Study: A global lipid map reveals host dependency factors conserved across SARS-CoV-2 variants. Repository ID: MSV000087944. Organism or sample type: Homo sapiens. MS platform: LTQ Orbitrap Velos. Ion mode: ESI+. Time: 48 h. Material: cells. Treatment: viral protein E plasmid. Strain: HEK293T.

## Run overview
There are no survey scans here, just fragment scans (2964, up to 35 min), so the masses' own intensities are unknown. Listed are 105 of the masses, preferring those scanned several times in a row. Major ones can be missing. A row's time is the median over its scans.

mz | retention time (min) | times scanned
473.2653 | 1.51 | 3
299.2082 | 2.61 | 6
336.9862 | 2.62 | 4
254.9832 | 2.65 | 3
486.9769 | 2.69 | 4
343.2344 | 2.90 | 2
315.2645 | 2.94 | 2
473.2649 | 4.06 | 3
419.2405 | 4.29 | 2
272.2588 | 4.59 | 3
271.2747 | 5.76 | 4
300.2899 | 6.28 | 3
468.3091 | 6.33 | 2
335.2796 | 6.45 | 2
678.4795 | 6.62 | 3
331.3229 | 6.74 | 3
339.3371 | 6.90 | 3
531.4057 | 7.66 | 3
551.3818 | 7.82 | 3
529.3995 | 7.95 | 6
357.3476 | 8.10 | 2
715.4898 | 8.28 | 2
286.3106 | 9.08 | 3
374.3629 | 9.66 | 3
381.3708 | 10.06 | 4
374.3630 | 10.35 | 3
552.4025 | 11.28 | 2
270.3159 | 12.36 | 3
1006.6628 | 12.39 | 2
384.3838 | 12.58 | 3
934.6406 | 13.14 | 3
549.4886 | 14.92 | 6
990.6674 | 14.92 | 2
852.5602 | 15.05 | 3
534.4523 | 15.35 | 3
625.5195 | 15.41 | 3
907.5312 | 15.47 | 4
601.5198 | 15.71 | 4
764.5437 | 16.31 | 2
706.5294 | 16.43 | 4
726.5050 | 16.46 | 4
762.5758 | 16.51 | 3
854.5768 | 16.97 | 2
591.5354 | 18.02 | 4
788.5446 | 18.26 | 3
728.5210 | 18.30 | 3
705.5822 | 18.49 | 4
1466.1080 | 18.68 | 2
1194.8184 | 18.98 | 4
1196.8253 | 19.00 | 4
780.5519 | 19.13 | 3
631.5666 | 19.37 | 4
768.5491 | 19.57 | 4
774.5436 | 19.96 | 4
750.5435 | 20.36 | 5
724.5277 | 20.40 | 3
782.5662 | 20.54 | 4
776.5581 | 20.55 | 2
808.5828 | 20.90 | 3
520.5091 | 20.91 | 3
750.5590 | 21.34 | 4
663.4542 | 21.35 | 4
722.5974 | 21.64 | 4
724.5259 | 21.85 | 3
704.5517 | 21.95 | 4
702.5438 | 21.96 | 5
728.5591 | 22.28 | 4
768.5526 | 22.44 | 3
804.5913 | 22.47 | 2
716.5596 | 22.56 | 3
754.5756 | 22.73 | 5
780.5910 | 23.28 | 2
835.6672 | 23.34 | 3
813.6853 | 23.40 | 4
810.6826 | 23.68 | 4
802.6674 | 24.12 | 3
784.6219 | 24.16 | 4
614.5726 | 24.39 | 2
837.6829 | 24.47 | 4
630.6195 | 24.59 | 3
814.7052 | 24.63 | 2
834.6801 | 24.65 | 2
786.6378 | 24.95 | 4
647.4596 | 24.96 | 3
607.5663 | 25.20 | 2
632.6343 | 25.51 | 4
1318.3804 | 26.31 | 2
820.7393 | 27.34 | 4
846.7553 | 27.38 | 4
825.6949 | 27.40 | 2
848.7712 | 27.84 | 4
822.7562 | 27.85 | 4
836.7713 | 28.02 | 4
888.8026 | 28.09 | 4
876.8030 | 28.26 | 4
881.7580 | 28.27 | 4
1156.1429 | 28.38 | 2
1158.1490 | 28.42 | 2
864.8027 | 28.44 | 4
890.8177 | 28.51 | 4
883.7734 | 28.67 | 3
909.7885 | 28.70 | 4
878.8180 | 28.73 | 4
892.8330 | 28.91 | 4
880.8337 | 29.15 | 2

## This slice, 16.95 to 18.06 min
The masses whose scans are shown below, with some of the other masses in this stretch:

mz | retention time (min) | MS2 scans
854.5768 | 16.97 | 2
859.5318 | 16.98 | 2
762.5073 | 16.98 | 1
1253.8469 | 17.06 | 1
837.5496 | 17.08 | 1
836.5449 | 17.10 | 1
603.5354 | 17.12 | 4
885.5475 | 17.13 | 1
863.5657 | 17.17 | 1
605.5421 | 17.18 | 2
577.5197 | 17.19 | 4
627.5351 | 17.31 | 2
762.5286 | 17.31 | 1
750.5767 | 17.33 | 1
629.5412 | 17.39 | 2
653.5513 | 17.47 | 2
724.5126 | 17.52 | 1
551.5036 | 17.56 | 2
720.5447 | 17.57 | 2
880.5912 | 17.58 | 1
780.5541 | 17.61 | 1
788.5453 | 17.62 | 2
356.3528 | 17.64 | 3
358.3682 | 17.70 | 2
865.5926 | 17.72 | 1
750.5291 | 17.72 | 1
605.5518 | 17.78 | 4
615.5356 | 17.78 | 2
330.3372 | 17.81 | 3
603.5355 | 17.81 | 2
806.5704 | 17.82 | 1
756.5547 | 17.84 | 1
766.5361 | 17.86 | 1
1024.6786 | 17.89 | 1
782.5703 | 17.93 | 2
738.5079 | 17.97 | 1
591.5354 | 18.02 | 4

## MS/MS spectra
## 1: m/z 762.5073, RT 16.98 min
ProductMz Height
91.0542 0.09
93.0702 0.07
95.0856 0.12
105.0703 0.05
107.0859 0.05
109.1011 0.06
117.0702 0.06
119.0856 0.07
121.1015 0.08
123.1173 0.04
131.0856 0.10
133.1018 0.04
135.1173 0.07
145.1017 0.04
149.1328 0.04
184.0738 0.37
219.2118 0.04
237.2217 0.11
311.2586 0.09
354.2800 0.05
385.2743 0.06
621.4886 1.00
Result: Ion formula C43H73NO8P+; adduct and structure open.
Peaks:
  m/z 91.0542 C7H7+
  m/z 93.0702 C7H9+
  m/z 95.0856 C7H11+
  m/z 105.0703 C8H9+
  m/z 107.0859 C8H11+
  m/z 109.1011 C8H13+
  m/z 117.0702 C9H9+
  m/z 119.0856 C9H11+
  m/z 121.1015 C9H13+
  m/z 131.0856 C10H11+
  m/z 133.1018 C10H13+
  m/z 135.1173 C10H15+
  m/z 184.0738 C5H15NO4P+
  m/z 237.2217 C16H29O+
  m/z 311.2586 C19H35O3+
  m/z 354.2800 C24H36NO+
  m/z 385.2743 C25H37O3+
  m/z 621.4886 C41H65O4+

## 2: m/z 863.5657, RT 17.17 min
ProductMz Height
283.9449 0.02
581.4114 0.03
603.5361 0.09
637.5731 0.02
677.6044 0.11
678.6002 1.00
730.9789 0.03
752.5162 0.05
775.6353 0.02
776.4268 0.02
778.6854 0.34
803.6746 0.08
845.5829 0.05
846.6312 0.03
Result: Tentative composition C45H84O13P+. This ion alone may not settle the call.

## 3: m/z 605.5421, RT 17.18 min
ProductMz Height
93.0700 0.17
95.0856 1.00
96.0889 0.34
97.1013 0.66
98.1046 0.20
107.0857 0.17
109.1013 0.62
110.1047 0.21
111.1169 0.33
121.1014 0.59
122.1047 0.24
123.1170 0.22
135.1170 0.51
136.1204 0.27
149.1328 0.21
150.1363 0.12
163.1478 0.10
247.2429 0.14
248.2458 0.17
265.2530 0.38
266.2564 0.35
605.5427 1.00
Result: Fragments with one fitting formula: 163.1478 C12H19+, 149.1328 C11H17+, 135.1170 C10H15+, 123.1170 C9H15+, 121.1014 C9H13+, 111.1169 C8H15+, 109.1013 C8H13+, 107.0857 C8H11+, 97.1013 C7H13+, 95.0856 C7H11+, 93.0700 C7H9+.

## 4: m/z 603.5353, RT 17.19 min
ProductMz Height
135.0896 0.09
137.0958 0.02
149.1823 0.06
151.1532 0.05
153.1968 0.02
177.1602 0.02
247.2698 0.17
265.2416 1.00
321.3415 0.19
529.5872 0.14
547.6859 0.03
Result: Tentative composition C39H71O4+. Some main peaks are unassigned, so the spectrum may be mixed.

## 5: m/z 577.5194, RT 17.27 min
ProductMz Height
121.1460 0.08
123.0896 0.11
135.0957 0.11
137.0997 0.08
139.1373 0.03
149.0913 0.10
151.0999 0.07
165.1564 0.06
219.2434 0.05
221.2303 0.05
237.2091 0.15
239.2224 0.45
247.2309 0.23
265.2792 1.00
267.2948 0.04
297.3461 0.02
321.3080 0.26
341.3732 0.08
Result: Tentative composition C37H69O4+. This scan alone may not settle the call. Some main peaks are unassigned, so the spectrum may be mixed.

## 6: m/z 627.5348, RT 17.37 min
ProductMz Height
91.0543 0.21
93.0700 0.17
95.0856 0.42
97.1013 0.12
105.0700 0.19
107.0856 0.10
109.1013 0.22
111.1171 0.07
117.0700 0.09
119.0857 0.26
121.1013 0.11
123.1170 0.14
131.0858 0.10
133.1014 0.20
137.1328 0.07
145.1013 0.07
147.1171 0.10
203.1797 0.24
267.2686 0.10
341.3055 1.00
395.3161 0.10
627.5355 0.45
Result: Tentative composition C41H71O4+.
Peaks:
  m/z 91.0543 C7H7+
  m/z 93.0700 C7H9+
  m/z 95.0856 C7H11+
  m/z 97.1013 C7H13+
  m/z 105.0700 C8H9+
  m/z 107.0856 C8H11+
  m/z 109.1013 C8H13+
  m/z 111.1171 C8H15+
  m/z 117.0700 C9H9+
  m/z 119.0857 C9H11+
  m/z 121.1013 C9H13+
  m/z 123.1170 C9H15+
  m/z 131.0858 C10H11+
  m/z 133.1014 C10H13+
  m/z 137.1328 C10H17+
  m/z 145.1013 C11H13+
  m/z 147.1171 C11H15+
  m/z 203.1797 C15H23+
  m/z 267.2686 C18H35O+
  m/z 341.3055 C21H41O3+
  m/z 395.3161 C24H43O4+
  m/z 627.5355 C41H71O4+ (precursor)

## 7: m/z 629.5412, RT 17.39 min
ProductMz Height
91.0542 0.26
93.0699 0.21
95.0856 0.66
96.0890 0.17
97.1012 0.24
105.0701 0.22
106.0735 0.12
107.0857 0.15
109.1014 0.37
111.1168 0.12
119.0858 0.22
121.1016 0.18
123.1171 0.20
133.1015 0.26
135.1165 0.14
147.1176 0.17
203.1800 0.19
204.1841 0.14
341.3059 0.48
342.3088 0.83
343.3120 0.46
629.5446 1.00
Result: Fragments with one fitting formula: 147.1176 C11H15+, 135.1165 C10H15+, 133.1015 C10H13+, 123.1171 C9H15+, 121.1016 C9H13+, 119.0858 C9H11+, 111.1168 C8H15+, 109.1014 C8H13+, 107.0857 C8H11+, 105.0701 C8H9+, 97.1012 C7H13+, 95.0856 C7H11+, 93.0699 C7H9+, 91.0542 C7H7+.

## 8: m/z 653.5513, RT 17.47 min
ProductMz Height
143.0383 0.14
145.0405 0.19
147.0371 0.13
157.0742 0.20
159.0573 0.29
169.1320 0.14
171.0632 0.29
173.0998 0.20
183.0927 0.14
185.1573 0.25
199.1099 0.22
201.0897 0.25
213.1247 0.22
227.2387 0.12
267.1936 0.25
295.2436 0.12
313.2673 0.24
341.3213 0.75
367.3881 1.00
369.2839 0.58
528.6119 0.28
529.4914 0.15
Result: Ion formula C43H73O4+; adduct and structure open. This scan alone may not settle the call. Some main peaks are unassigned, so the spectrum may be mixed.

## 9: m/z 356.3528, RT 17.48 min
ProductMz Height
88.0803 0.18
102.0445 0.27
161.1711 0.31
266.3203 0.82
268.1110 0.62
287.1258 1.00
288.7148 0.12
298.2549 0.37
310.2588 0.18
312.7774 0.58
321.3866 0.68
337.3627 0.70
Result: Ion formula C22H46NO2+; adduct and structure open. Some main peaks are unassigned, so the spectrum may be mixed.

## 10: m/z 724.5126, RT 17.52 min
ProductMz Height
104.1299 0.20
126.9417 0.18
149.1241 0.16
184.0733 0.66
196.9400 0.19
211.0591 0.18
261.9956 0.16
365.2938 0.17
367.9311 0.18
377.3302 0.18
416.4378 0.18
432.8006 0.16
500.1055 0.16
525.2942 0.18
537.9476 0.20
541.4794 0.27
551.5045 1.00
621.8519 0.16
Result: Tentative composition C37H75NO10P+. This scan alone may not settle the call.
Peaks:
  m/z 184.0733 C5H15NO4P+
  m/z 261.9956 C4H9NO10P+
  m/z 365.2938 C22H39NO3+•
  m/z 377.3302 C24H43NO2+•
  m/z 551.5045 C35H67O4+

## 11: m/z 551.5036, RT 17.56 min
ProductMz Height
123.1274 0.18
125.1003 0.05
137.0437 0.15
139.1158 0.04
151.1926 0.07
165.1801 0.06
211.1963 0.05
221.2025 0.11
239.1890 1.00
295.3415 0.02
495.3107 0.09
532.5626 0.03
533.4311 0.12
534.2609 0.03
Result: Ion formula C35H67O4+; adduct and structure open. This scan alone may not settle the call. Some main peaks are unassigned, so the spectrum may be mixed.

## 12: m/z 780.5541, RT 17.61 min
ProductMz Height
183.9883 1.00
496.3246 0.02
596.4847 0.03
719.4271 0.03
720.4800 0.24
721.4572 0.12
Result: Tentative composition C44H79NO8P+.

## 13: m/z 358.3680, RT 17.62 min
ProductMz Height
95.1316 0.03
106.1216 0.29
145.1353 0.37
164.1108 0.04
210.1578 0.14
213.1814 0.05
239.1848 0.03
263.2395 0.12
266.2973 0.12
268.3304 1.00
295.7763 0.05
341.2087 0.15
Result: Tentative composition C22H48NO2+.

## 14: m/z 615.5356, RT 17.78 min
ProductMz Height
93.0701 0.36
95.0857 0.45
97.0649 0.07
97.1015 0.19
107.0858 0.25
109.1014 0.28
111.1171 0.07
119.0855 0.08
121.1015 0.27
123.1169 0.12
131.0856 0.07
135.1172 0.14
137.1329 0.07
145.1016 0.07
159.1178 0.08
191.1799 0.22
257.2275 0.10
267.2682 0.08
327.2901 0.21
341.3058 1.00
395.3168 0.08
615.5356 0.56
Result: Tentative composition C40H71O4+. Likely class: Glycerolipids.
Peaks:
  m/z 93.0701 C7H9+
  m/z 95.0857 C7H11+
  m/z 97.0649 C6H9O+
  m/z 97.1015 C7H13+
  m/z 107.0858 C8H11+
  m/z 109.1014 C8H13+
  m/z 111.1171 C8H15+
  m/z 119.0855 C9H11+
  m/z 121.1015 C9H13+
  m/z 123.1169 C9H15+
  m/z 131.0856 C10H11+
  m/z 135.1172 C10H15+
  m/z 137.1329 C10H17+
  m/z 145.1016 C11H13+
  m/z 159.1178 C12H15+
  m/z 191.1799 C14H23+
  m/z 257.2275 C19H29+
  m/z 267.2682 C18H35O+
  m/z 327.2901 C20H39O3+
  m/z 341.3058 C21H41O3+
  m/z 395.3168 C24H43O4+
  m/z 615.5356 C40H71O4+ (precursor)

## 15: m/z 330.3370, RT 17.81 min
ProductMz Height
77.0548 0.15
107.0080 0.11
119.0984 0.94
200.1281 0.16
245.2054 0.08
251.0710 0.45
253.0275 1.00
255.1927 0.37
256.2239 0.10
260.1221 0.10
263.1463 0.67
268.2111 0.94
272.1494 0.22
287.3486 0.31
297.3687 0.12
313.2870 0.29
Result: Tentative composition C20H44NO2+. Some main peaks are unassigned, so the spectrum may be mixed.

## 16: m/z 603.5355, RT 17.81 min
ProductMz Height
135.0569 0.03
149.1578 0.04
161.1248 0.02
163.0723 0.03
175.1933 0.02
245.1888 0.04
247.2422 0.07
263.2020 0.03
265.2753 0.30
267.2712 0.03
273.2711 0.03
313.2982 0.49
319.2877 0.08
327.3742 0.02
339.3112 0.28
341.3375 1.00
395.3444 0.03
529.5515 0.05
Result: Ion formula C39H71O4+; adduct and structure open. This scan alone may not settle the call. Some main peaks are unassigned, so the spectrum may be mixed.

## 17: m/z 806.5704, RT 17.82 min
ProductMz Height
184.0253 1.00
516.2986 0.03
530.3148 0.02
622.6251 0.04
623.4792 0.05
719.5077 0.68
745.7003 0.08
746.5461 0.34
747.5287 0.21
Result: Tentative composition C46H81NO8P+. This scan alone may not settle the call.

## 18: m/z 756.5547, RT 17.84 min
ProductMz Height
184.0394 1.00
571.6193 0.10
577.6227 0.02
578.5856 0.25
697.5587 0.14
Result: Probably PC 34:3, C42H78NO8P, as [M+H]+.
Peaks:
  m/z 184.0394 C11H6NO2+
  m/z 571.6193 C41H79+
  m/z 578.5856 C38H76NO2+

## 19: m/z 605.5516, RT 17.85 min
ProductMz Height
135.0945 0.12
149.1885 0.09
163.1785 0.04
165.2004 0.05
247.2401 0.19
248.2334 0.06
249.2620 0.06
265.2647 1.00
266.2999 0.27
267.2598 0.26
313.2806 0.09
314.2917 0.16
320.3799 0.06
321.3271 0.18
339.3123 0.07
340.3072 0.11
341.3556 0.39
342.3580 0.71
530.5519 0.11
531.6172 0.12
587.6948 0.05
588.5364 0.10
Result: Ion formula C39H73O4+; adduct and structure open. This scan alone may not settle the call. Some main peaks are unassigned, so the spectrum may be mixed.

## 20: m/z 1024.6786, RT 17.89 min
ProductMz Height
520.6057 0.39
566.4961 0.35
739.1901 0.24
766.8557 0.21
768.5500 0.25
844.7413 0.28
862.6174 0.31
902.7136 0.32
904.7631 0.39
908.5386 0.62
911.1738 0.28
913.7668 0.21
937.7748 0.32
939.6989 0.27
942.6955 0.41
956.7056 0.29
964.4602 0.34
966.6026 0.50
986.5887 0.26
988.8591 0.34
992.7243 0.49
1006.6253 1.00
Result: Tentative composition C52H98NO18+. This scan alone may not settle the call. Some main peaks are unassigned, so the spectrum may be mixed.

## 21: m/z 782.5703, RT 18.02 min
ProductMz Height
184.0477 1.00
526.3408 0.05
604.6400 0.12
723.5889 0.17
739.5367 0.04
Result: Tentative composition C44H81NO8P+.

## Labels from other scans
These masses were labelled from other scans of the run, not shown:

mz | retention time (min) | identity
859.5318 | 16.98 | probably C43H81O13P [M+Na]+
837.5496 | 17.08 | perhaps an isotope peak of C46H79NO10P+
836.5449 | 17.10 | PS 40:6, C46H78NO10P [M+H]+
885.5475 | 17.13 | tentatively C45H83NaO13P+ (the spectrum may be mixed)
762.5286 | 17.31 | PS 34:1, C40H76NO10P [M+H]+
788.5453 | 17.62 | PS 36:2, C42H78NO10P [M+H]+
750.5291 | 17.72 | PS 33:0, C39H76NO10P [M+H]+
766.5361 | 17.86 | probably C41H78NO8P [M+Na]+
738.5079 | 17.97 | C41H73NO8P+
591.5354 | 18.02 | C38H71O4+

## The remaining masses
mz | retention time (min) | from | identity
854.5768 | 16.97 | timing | probably [M+NH4]+ of the molecule that gives 859.5318 (C43H81O13P)
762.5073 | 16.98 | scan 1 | C43H73NO8P+
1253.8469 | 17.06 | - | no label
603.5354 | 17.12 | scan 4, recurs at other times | tentatively C39H71O4+ (the spectrum may be mixed) (perhaps background, or a peak's tail)
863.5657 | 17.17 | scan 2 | tentatively C45H84O13P+
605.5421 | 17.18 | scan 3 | no label
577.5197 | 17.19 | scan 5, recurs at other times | tentatively C37H69O4+ (the spectrum may be mixed) (perhaps background, or a peak's tail)
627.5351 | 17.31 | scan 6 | tentatively C41H71O4+
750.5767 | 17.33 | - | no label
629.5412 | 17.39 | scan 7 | no label
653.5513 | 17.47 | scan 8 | probably C43H73O4+ (the spectrum may be mixed)
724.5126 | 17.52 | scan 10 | tentatively C37H75NO10P+
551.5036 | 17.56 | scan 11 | probably C35H67O4+ (the spectrum may be mixed)
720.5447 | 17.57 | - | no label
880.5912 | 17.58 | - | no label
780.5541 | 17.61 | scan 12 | tentatively C44H79NO8P+
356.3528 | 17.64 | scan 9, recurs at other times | probably C22H46NO2+ (the spectrum may be mixed) (perhaps background, or a peak's tail)
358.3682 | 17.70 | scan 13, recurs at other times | tentatively C22H48NO2+ (perhaps background, or a peak's tail)
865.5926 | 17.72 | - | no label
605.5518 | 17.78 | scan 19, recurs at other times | probably C39H73O4+ (the spectrum may be mixed) (perhaps background, or a peak's tail)
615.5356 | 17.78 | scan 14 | tentatively C40H71O4+
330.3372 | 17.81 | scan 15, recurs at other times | tentatively C20H44NO2+ (the spectrum may be mixed) (perhaps background, or a peak's tail)
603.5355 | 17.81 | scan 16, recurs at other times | probably C39H71O4+ (the spectrum may be mixed) (perhaps background, or a peak's tail)
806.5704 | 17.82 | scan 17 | tentatively C46H81NO8P+
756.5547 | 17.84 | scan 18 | likely PC 34:3, C42H78NO8P [M+H]+
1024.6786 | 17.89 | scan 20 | tentatively C52H98NO18+ (the spectrum may be mixed)
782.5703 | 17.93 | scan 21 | tentatively C44H81NO8P+

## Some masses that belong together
- At 16.98 min, 2 masses probably come from one molecule, C43H81O13P: 859.5318 [M+Na]+ and 854.5768 [M+NH4]+.